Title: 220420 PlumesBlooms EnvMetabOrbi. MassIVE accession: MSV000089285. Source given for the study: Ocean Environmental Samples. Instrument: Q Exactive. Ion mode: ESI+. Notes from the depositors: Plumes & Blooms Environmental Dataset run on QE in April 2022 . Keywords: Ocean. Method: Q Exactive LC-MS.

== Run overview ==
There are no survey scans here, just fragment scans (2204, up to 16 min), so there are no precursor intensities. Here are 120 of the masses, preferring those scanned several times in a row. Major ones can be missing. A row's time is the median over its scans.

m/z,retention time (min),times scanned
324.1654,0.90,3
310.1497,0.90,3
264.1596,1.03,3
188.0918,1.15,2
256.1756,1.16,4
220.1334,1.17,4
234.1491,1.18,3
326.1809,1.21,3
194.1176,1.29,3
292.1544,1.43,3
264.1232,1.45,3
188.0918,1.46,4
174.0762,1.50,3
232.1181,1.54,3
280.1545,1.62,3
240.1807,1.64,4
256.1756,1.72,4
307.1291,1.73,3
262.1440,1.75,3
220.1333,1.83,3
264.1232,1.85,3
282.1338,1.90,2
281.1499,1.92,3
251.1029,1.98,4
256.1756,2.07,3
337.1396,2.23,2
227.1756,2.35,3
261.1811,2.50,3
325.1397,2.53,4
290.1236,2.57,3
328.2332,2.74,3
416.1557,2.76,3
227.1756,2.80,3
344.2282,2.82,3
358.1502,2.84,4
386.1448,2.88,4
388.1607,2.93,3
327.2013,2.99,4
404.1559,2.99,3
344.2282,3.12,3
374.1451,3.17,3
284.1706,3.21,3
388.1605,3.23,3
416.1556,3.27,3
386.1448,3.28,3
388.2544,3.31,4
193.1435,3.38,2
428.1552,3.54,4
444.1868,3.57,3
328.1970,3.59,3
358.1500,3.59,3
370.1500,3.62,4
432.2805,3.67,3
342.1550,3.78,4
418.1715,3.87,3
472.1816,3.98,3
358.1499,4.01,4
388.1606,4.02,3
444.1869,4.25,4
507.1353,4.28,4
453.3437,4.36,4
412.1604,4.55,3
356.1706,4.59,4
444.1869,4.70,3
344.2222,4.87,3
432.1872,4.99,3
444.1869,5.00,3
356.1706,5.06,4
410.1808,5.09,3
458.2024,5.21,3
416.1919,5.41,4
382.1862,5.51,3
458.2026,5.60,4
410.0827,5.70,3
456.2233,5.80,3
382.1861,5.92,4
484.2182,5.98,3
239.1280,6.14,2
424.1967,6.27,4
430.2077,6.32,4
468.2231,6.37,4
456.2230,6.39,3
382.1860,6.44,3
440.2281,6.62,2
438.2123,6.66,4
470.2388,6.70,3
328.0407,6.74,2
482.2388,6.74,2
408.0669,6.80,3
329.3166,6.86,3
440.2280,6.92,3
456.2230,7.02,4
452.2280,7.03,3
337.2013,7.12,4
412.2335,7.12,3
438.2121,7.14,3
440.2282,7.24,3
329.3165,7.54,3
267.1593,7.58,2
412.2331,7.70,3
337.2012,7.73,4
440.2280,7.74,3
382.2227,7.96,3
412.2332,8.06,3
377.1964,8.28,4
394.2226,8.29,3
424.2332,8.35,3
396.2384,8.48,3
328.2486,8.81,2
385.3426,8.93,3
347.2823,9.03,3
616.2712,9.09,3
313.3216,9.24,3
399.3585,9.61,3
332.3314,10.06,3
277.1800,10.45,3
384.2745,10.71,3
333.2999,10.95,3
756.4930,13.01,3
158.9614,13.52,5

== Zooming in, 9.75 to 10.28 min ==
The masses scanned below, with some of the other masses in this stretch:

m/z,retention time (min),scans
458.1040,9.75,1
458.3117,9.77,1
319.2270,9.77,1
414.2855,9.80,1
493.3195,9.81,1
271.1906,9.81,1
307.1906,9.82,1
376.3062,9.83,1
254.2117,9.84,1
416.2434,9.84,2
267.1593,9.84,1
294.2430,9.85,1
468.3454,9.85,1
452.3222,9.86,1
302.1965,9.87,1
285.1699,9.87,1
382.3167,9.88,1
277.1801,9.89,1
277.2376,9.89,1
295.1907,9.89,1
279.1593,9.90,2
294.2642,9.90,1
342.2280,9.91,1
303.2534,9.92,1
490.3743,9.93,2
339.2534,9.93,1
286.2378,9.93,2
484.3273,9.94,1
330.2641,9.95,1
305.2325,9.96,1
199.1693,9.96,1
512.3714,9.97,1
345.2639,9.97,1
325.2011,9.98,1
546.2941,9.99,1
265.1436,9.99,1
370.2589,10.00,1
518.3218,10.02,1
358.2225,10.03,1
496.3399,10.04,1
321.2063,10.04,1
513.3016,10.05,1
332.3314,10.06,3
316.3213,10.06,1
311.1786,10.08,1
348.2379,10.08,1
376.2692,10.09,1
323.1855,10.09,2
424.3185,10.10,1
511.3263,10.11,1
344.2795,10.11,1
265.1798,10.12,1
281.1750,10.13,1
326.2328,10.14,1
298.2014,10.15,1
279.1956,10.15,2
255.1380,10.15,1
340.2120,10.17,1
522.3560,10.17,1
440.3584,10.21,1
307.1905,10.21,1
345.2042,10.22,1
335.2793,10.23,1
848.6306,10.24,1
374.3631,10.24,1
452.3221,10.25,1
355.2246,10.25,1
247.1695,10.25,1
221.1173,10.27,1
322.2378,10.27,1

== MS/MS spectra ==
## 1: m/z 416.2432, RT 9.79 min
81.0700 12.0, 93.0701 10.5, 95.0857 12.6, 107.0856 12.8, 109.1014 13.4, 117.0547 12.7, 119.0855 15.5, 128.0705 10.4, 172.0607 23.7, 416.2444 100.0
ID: The ion is C24H34NO5+. (p = 0.96).
Peaks:
  81.0700 C6H9+
  93.0701 C7H9+
  95.0857 C7H11+
  107.0856 C8H11+
  109.1014 C8H13+
  117.0547 C5H9O3+
  119.0855 C9H11+
  128.0705 C6H10NO2+
  172.0607 C7H10NO4+
  416.2444 precursor

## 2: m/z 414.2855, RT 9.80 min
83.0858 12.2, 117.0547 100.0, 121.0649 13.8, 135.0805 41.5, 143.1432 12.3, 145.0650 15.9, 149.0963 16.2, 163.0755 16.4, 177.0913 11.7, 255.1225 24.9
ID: C22H40NO6+; most likely C22H36O6 as [M+NH4]+. No structure assigned. (p = 0.95).
Peaks:
  83.0858 C6H11+
  117.0547 C5H9O3+
  121.0649 C8H9O+
  135.0805 C9H11O+
  143.1432 C9H19O+
  145.0650 C10H9O+
  149.0963 C10H13O+
  163.0755 C10H11O2+
  177.0913 C11H13O2+
  255.1225 C13H19O5+

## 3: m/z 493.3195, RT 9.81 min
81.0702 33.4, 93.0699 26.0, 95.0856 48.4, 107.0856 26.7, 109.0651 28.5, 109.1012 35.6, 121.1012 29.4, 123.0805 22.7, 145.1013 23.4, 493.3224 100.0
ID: Ranked ion formulas (unconfirmed): C25H49O7S+, score 0.83. Top candidate: [M+H]+ of C25H48O7S. Assuming C25H49O7S+: fragments: 145.1013 C11H13+, 123.0805 C8H11O+, 121.1012 C9H13+, 109.1012 C8H13+, 109.0651 C7H9O+, 107.0856 C8H11+, 95.0856 C7H11+, 93.0699 C7H9+, 81.0702 C6H9+.

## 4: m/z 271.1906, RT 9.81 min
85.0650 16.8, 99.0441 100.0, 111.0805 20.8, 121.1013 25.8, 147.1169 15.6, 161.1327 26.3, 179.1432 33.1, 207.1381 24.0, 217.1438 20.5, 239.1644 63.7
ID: C15H27O4+; most likely C15H26O4 as [M+H]+. No structure assigned. (p = 0.88).
Peaks:
  85.0650 C5H9O+
  99.0441 C5H7O2+
  111.0805 C7H11O+
  121.1013 C9H13+
  147.1169 C11H15+
  161.1327 C12H17+
  179.1432 C12H19O+ loss of C3H8O3
  207.1381 C13H19O2+
  217.1438 C11H21O4+ loss of C4H6
  239.1644 C14H23O3+ loss of CH4O

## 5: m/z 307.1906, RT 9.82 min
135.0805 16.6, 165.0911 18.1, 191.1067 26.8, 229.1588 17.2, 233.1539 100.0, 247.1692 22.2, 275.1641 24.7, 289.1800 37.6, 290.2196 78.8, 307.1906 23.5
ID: The ion is C18H27O4+. (p = 1.00).
Peaks:
  135.0805 C9H11O+
  165.0911 C10H13O2+
  191.1067 C12H15O2+
  229.1588 C16H21O+ loss of C2H6O3
  233.1539 C15H21O2+ loss of C3H6O2
  247.1692 C16H23O2+ loss of C2H4O2
  275.1641 C17H23O3+ loss of CH4O
  289.1800 C18H25O3+ loss of H2O
  307.1906 precursor

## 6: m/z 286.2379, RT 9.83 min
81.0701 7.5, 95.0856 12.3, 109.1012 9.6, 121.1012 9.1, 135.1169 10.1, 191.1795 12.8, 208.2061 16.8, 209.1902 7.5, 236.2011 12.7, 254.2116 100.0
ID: The ion is C16H32NO3+. (p = 1.00).
Peaks:
  81.0701 C6H9+
  95.0856 C7H11+
  109.1012 C8H13+
  121.1012 C9H13+
  135.1169 C10H15+
  191.1795 C14H23+
  208.2061 C14H26N+ loss of C2H6O3
  209.1902 C14H25O+ loss of C2H7NO2
  236.2011 C15H26NO+
  254.2116 C15H28NO2+ loss of CH4O

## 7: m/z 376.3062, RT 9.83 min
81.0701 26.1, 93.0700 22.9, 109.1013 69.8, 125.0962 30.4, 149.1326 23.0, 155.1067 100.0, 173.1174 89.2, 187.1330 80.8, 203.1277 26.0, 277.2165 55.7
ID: C20H42NO5+; most likely C20H38O5 as [M+NH4]+. No structure assigned. (p = 0.85). Likely class: Fatty Acyls.
Peaks:
  81.0701 C6H9+
  93.0700 C7H9+
  109.1013 C8H13+
  125.0962 C8H13O+
  149.1326 C11H17+
  155.1067 C9H15O2+
  173.1174 C9H17O3+
  187.1330 C10H19O3+
  203.1277 C10H19O4+
  277.2165 C18H29O2+

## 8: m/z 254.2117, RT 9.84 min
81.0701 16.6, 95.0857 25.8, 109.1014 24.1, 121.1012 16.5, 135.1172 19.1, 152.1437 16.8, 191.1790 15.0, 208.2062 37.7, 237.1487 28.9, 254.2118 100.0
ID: The ion is C15H28NO2+. (p = 1.00).
Peaks:
  81.0701 C6H9+
  95.0857 C7H11+
  109.1014 C8H13+
  121.1012 C9H13+
  135.1172 C10H15+
  152.1437 C10H18N+
  191.1790 C14H23+ loss of CH5NO2
  208.2062 C14H26N+ loss of CH2O2
  254.2118 precursor

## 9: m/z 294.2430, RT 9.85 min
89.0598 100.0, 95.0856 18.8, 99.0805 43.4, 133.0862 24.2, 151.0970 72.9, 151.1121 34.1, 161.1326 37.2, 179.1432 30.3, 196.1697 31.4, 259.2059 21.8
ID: The ion is C18H32NO2+. (p = 0.91).
Peaks:
  95.0856 C7H11+
  99.0805 C6H11O+
  151.1121 C10H15O+
  161.1326 C12H17+
  179.1432 C12H19O+
  196.1697 C12H22NO+ loss of C6H10O
  259.2059 C18H27O+ loss of H2O + NH3

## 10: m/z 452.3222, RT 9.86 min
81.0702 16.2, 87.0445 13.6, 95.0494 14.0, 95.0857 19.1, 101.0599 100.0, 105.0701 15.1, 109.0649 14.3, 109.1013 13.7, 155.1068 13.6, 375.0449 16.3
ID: Ranked ion formulas (unconfirmed): C22H46NO8+, score 0.72. Top candidate: [M+NH4]+ of C22H42O8. Assuming C22H46NO8+: fragment formulas: 155.1068 C9H15O2+, 109.1013 C8H13+, 109.0649 C7H9O+, 105.0701 C8H9+, 101.0599 C5H9O2+, 95.0857 C7H11+, 95.0494 C6H7O+, 87.0445 C4H7O2+, 81.0702 C6H9+.

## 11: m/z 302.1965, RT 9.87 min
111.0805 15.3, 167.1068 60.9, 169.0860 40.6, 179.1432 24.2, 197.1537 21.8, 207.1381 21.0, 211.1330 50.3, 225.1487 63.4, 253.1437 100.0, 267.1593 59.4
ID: The ion is C15H28NO5+. (p = 1.00).
Peaks:
  111.0805 C7H11O+
  167.1068 C10H15O2+
  169.0860 C9H13O3+
  179.1432 C12H19O+
  197.1537 C12H21O2+
  207.1381 C13H19O2+
  211.1330 C12H19O3+ loss of C3H9NO2
  225.1487 C13H21O3+ loss of C2H7NO2
  253.1437 C14H21O4+
  267.1593 C15H23O4+ loss of H2O + NH3

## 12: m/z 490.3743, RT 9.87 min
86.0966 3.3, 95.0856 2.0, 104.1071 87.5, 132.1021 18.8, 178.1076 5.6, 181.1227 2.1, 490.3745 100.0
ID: The ion is C26H52NO7+. (p = 0.99).
Peaks:
  104.1071 C5H14NO+
  132.1021 C6H14NO2+
  178.1076 C7H16NO4+
  490.3745 precursor

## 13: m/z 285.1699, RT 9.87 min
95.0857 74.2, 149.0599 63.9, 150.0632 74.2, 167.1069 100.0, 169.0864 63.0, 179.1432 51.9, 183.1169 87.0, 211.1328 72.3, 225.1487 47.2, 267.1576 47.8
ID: C15H25O5+; most likely C15H24O5 as [M+H]+. No structure assigned. (p = 0.78).
Peaks:
  95.0857 C7H11+
  149.0599 C9H9O2+
  167.1069 C10H15O2+
  169.0864 C9H13O3+
  179.1432 C12H19O+
  183.1169 C14H15+
  211.1328 C12H19O3+ loss of C3H6O2
  225.1487 C13H21O3+ loss of C2H4O2

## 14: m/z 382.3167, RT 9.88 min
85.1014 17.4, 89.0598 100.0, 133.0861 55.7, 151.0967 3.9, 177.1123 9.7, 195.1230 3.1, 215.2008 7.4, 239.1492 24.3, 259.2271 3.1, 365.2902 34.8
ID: C19H44NO6+; most likely C19H40O6 as [M+NH4]+. No structure assigned. (p = 1.00). Likely class: Organooxygen compounds.
Peaks:
  85.1014 C6H13+
  89.0598 C4H9O2+
  133.0861 C6H13O3+
  177.1123 C8H17O4+
  239.1492 C10H23O6+
  365.2902 C19H41O6+ loss of NH3

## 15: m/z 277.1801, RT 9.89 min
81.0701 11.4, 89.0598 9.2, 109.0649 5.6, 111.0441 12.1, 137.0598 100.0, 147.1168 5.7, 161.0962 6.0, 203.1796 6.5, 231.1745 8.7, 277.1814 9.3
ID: The ion is C17H25O3+. (p = 1.00).
Peaks:
  81.0701 C6H9+
  109.0649 C7H9O+
  111.0441 C6H7O2+
  137.0598 C8H9O2+
  147.1168 C11H15+
  161.0962 C11H13O+
  203.1796 C15H23+ loss of C2H2O3
  231.1745 C16H23O+ loss of CH2O2
  277.1814 precursor

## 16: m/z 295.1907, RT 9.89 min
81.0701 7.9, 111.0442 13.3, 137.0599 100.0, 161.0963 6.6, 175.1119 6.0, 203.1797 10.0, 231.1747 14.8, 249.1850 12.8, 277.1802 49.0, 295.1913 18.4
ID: The ion is C17H27O4+. (p = 0.99).
Peaks:
  81.0701 C6H9+
  111.0442 C6H7O2+
  137.0599 C8H9O2+
  161.0963 C11H13O+
  175.1119 C12H15O+
  203.1797 C15H23+ loss of C2H4O4
  231.1747 C16H23O+ loss of CH2O2 + H2O
  249.1850 C16H25O2+ loss of CH2O2
  277.1802 C17H25O3+ loss of H2O
  295.1913 precursor

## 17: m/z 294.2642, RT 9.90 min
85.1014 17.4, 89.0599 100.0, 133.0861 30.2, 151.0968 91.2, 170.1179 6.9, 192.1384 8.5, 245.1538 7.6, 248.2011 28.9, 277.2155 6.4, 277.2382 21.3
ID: C15H36NO4+; most likely C15H32O4 as [M+NH4]+. No structure assigned. (p = 0.94). Likely class: Organooxygen compounds.
Peaks:
  85.1014 C6H13+
  151.0968 C6H15O4+
  277.2382 C15H33O4+ loss of NH3
Candidates for C15H32O4 [M+NH4]+, with the chance of each:
  2-[2-(2-nonoxyethoxy)ethoxy]ethanol, CCCCCCCCCOCCOCCOCCO: 45%
  2-[2-[2-(7-methyloctoxy)ethoxy]ethoxy]ethanol, CC(C)CCCCCCOCCOCCOCCO: 4%
  none of these: 51%

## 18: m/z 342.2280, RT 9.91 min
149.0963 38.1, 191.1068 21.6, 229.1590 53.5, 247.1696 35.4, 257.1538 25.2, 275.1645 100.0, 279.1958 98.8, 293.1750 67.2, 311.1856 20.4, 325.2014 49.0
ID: C18H32NO5+; most likely C18H28O5 as [M+NH4]+. No structure assigned. (p = 0.99).
Peaks:
  149.0963 C10H13O+
  229.1590 C16H21O+
  247.1696 C16H23O2+
  257.1538 C17H21O2+
  275.1645 C17H23O3+
  279.1958 C17H27O3+ loss of CH5NO2
  293.1750 C17H25O4+
  311.1856 C17H27O5+ loss of CH5N
  325.2014 C18H29O5+ loss of NH3

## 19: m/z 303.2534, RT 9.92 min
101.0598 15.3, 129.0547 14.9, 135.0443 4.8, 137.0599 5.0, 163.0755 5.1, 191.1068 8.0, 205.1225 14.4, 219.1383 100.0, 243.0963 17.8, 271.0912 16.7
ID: C17H35O4+; most likely C17H34O4 as [M+H]+. No structure assigned. Some main peaks are unassigned, so the spectrum may be mixed.

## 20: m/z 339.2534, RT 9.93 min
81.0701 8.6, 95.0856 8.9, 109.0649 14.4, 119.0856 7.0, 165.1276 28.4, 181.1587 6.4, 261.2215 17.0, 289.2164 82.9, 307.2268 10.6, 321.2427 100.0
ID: C20H35O4+; most likely C20H34O4 as [M+H]+. No structure assigned. (p = 0.99).
Peaks:
  81.0701 C6H9+
  95.0856 C7H11+
  109.0649 C7H9O+
  119.0856 C9H11+
  165.1276 C11H17O+
  181.1587 C12H21O+
  261.2215 C18H29O+ loss of C2H6O3
  289.2164 C19H29O2+
  307.2268 C19H31O3+ loss of CH4O
  321.2427 C20H33O3+ loss of H2O

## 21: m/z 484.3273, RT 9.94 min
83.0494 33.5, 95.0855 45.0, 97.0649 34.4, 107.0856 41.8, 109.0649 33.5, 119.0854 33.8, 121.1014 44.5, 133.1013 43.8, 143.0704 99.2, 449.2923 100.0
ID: The ion is C26H46NO7+. (p = 1.00).
Peaks:
  83.0494 C5H7O+
  95.0855 C7H11+
  97.0649 C6H9O+
  107.0856 C8H11+
  109.0649 C7H9O+
  119.0854 C9H11+
  121.1014 C9H13+
  133.1013 C10H13+
  143.0704 C7H11O3+

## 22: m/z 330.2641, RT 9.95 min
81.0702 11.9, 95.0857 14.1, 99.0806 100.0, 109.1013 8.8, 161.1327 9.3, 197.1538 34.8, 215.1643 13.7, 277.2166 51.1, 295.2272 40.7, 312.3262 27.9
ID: C18H36NO4+; most likely C18H32O4 as [M+NH4]+. No structure assigned. (p = 0.94).
Peaks:
  81.0702 C6H9+
  95.0857 C7H11+
  99.0806 C6H11O+
  109.1013 C8H13+
  161.1327 C12H17+
  197.1538 C12H21O2+
  215.1643 C12H23O3+
  277.2166 C18H29O2+ loss of 2 H2O + NH3
  295.2272 C18H31O3+ loss of H2O + NH3

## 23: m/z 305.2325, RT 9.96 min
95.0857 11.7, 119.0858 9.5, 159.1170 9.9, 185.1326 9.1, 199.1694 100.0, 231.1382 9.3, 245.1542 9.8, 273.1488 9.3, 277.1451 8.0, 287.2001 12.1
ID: Tentatively 2-[2-(2-hydroxyethoxy)ethoxy]ethyl decanoate, CCCCCCCCCC(=O)OCCOCCOCCO or a related isomer (C16H32O5, [M+H]+). (p = 0.51).
Peaks:
  95.0857 C7H11+
  119.0858 C9H11+
  159.1170 C12H15+
  199.1694 C12H23O2+
Candidates for C16H32O5 [M+H]+, with the chance of each:
  2-[2-(2-hydroxyethoxy)ethoxy]ethyl decanoate, CCCCCCCCCC(=O)OCCOCCOCCO: 23%
  none of these: 77%

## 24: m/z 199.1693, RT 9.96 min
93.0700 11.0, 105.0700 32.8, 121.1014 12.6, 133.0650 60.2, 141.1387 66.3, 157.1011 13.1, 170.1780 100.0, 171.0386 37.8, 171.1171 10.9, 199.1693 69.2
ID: Tentative composition C12H23O2+. Some main peaks are unassigned, so the spectrum may be mixed.

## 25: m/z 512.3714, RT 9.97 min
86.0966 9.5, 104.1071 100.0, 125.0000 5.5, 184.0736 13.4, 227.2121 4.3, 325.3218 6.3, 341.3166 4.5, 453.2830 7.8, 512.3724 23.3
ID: C25H55NO7P+; most likely C25H54NO7P as [M+H]+. No structure assigned. (p = 0.93).
Peaks:
  86.0966 C5H12N+
  104.1071 C5H14NO+
  125.0000 C2H6O4P+
  184.0736 C5H15NO4P+
  512.3724 precursor
Candidates for C25H54NO7P [M+H]+, with the chance of each:
  1-O-(2-methoxyhexadecyl)-glycerol-3-phosphocholine, CCCCCCCCCCCCCCC(COCC(O)COP(=O)([O-])OCC[N+](C)(C)C)OC: 24%
  none of these: 76%

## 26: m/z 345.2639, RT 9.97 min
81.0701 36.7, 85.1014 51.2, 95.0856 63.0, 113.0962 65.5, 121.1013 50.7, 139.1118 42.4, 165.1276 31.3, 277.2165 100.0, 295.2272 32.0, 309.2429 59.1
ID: Tentatively the lipid FA 18:1;O3 methyl ester (C19H36O5, [M+H]+). (p = 0.54).
Peaks:
  81.0701 C6H9+
  85.1014 C6H13+
  95.0856 C7H11+
  113.0962 C7H13O+
  121.1013 C9H13+
  139.1118 C9H15O+
  165.1276 C11H17O+
  277.2165 C18H29O2+
  295.2272 C18H31O3+
  309.2429 C19H33O3+ loss of 2 H2O

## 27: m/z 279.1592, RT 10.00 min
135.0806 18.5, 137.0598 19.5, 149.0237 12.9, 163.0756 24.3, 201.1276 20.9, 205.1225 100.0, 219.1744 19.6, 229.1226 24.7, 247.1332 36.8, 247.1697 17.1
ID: The ion is C16H23O4+. (p = 1.00).
Peaks:
  135.0806 C9H11O+
  137.0598 C8H9O2+
  149.0237 C8H5O3+
  163.0756 C10H11O2+
  201.1276 C14H17O+ loss of C2H6O3
  205.1225 C13H17O2+ loss of C3H6O2
  229.1226 C15H17O2+
  247.1332 C15H19O3+ loss of CH4O

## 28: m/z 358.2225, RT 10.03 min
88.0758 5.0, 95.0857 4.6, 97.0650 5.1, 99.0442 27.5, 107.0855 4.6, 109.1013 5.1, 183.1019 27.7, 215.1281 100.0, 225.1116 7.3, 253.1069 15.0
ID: Tentative composition C18H32NO6+. (p = 0.52).
Peaks:
  95.0857 C7H11+
  97.0650 C6H9O+
  99.0442 C5H7O2+
  107.0855 C8H11+
  109.1013 C8H13+
  183.1019 C10H15O3+
  215.1281 C11H19O4+
  225.1116 C12H17O4+

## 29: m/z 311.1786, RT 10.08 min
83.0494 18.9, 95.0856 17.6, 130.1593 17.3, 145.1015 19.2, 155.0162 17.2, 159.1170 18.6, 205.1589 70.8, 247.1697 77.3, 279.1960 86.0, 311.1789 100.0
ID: Low-mass fragments fit 159.1170 C12H15+, 145.1015 C11H13+, 130.1593 C8H20N+, 95.0856 C7H11+, 83.0494 C5H7O+.

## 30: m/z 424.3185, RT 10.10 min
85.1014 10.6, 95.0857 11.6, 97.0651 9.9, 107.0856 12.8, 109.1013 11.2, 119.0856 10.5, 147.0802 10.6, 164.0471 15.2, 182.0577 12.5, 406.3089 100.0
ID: C21H47NO5P+; most likely C21H46NO5P as [M+H]+. No structure assigned. (p = 0.75).
Peaks:
  85.1014 C6H13+
  95.0857 C7H11+
  97.0651 C6H9O+
  107.0856 C8H11+
  109.1013 C8H13+
  119.0856 C9H11+
  147.0802 C10H11O+
  164.0471 C5H11NO3P+
  182.0577 C5H13NO4P+
  406.3089 C21H45NO4P+ loss of H2O
Candidates for C21H46NO5P [M+H]+, with the chance of each:
  CCCCCCCCCCCCCCCCOCC(O)COP(=O)(O)CCN (in silico): 17%
  none of these: 83%

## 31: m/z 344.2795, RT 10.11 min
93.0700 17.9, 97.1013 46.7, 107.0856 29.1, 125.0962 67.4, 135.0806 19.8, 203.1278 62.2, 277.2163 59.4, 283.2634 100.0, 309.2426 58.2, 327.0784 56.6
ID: C19H38NO4+; most likely C19H34O4 as [M+NH4]+. No structure assigned. (p = 0.83). Likely class: Fatty Acyls.
Peaks:
  93.0700 C7H9+
  97.1013 C7H13+
  107.0856 C8H11+
  125.0962 C8H13O+
  135.0806 C9H11O+
  203.1278 C10H19O4+
  277.2163 C18H29O2+
  283.2634 C18H35O2+ loss of CH3NO2
  309.2426 C19H33O3+ loss of H2O + NH3

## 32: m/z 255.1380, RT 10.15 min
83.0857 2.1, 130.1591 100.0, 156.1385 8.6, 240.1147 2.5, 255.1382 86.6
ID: Low-mass fragments fit 130.1591 C8H20N+.

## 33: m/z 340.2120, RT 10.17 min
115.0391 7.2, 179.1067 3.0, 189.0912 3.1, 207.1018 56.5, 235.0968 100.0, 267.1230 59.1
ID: Tentative composition C18H30NO5+. (p = 0.51).
Peaks:
  115.0391 C5H7O3+
  207.1018 C12H15O3+
  267.1230 C14H19O5+ loss of C4H11N

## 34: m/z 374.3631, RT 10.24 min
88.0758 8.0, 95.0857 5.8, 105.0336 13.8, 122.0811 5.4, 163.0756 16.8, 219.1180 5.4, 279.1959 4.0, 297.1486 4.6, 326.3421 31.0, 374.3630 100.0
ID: Tentative composition C22H48NO3+. (p = 0.59).
Peaks:
  88.0758 C4H10NO+
  95.0857 C7H11+
  122.0811 C4H12NO3+
  326.3421 C21H44NO+ loss of CH4O2
  374.3630 precursor

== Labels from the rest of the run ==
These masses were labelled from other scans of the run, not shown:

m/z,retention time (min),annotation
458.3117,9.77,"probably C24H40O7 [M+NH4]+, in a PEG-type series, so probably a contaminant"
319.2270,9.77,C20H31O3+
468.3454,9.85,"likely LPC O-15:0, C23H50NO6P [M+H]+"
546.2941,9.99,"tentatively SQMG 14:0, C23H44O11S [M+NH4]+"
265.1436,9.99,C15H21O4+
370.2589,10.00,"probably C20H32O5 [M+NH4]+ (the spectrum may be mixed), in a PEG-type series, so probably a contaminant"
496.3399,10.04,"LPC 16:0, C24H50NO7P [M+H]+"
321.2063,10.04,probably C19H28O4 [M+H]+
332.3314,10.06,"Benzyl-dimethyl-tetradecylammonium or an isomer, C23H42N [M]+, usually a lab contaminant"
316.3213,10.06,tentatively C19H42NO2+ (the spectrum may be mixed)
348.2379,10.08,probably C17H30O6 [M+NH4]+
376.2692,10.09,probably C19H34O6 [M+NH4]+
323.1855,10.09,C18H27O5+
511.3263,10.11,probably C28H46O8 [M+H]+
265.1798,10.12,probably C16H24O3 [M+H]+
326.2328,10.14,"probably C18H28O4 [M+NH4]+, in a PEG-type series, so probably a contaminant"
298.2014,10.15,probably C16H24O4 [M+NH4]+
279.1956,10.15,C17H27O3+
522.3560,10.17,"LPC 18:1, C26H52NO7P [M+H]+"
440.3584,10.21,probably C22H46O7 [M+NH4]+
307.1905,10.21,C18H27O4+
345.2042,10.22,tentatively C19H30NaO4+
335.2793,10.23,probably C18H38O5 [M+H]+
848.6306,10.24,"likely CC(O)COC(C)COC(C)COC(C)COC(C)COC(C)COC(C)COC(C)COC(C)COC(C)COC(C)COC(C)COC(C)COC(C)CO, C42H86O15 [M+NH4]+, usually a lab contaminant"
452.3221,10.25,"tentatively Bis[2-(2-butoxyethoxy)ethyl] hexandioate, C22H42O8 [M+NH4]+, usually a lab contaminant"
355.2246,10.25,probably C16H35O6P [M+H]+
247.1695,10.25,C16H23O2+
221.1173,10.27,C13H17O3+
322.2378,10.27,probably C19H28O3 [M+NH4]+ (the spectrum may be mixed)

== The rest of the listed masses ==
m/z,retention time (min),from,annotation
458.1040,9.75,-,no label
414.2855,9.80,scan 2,"probably C22H36O6 [M+NH4]+, in a PEG-type series, so probably a contaminant"
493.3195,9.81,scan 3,no label
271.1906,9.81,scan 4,probably C15H26O4 [M+H]+
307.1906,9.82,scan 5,C18H27O4+
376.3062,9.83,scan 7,probably C20H38O5 [M+NH4]+
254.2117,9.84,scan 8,C15H28NO2+
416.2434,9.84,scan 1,C24H34NO5+
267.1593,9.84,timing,probably [M+H-H2O]+ of the molecule that gives 285.1699 (C15H24O5)
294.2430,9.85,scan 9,C18H32NO2+
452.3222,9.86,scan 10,no label
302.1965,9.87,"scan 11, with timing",probably [M+NH4]+ of the molecule that gives 285.1699 (C15H24O5)
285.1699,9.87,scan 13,probably C15H24O5 [M+H]+
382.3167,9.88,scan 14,probably C19H40O6 [M+NH4]+
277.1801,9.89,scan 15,C17H25O3+
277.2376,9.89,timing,probably [M+H]+ of the molecule that gives 294.2642 (C15H32O4)
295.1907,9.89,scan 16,C17H27O4+
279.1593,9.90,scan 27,C16H23O4+
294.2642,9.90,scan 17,probably C15H32O4 [M+NH4]+
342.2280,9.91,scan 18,probably C18H28O5 [M+NH4]+
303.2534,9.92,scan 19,probably C17H34O4 [M+H]+ (the spectrum may be mixed)
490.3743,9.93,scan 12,C26H52NO7+
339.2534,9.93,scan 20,probably C20H34O4 [M+H]+
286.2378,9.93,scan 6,C16H32NO3+
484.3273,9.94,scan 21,C26H46NO7+
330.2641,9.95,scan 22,probably C18H32O4 [M+NH4]+
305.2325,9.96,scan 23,"tentatively 2-[2-(2-hydroxyethoxy)ethoxy]ethyl decanoate or an isomer, C16H32O5 [M+H]+, usually a lab contaminant"
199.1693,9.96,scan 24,tentatively C12H23O2+ (the spectrum may be mixed)
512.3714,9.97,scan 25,probably C25H54NO7P [M+H]+
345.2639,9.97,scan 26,"tentatively FA 18:1;O3 methyl ester, C19H36O5 [M+H]+"
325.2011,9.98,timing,probably [M+H]+ of the molecule that gives 342.2280 (C18H28O5)
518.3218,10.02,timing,probably [M+Na]+ of the molecule that gives 496.3399 (LPC 16:0)
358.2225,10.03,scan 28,tentatively C18H32NO6+
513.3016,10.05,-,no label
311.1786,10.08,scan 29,no label
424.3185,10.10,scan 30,probably C21H46NO5P [M+H]+
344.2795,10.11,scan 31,probably C19H34O4 [M+NH4]+
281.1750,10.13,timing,probably [M+H]+ of the molecule that gives 298.2014 (C16H24O4)
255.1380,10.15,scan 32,no label
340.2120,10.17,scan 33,tentatively C18H30NO5+
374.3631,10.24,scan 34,tentatively C22H48NO3+

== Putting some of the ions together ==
- At 9.87 min, 3 masses probably come from one molecule, C15H24O5: 285.1699 [M+H]+, 302.1965 [M+NH4]+ and 267.1593 [M+H-H2O]+.
- At 9.90 min, 2 masses probably come from one molecule, C15H32O4: 294.2642 [M+NH4]+ and 277.2376 [M+H]+.
- At 9.91 min, 2 masses probably come from one molecule, C18H28O5: 342.2280 [M+NH4]+ and 325.2011 [M+H]+.
- At 10.04 min, 2 masses probably come from one molecule, LPC 16:0 (C24H50NO7P): 496.3399 [M+H]+ and 518.3218 [M+Na]+.
- At 10.15 min, 2 masses probably come from one molecule, C16H24O4: 298.2014 [M+NH4]+ and 281.1750 [M+H]+.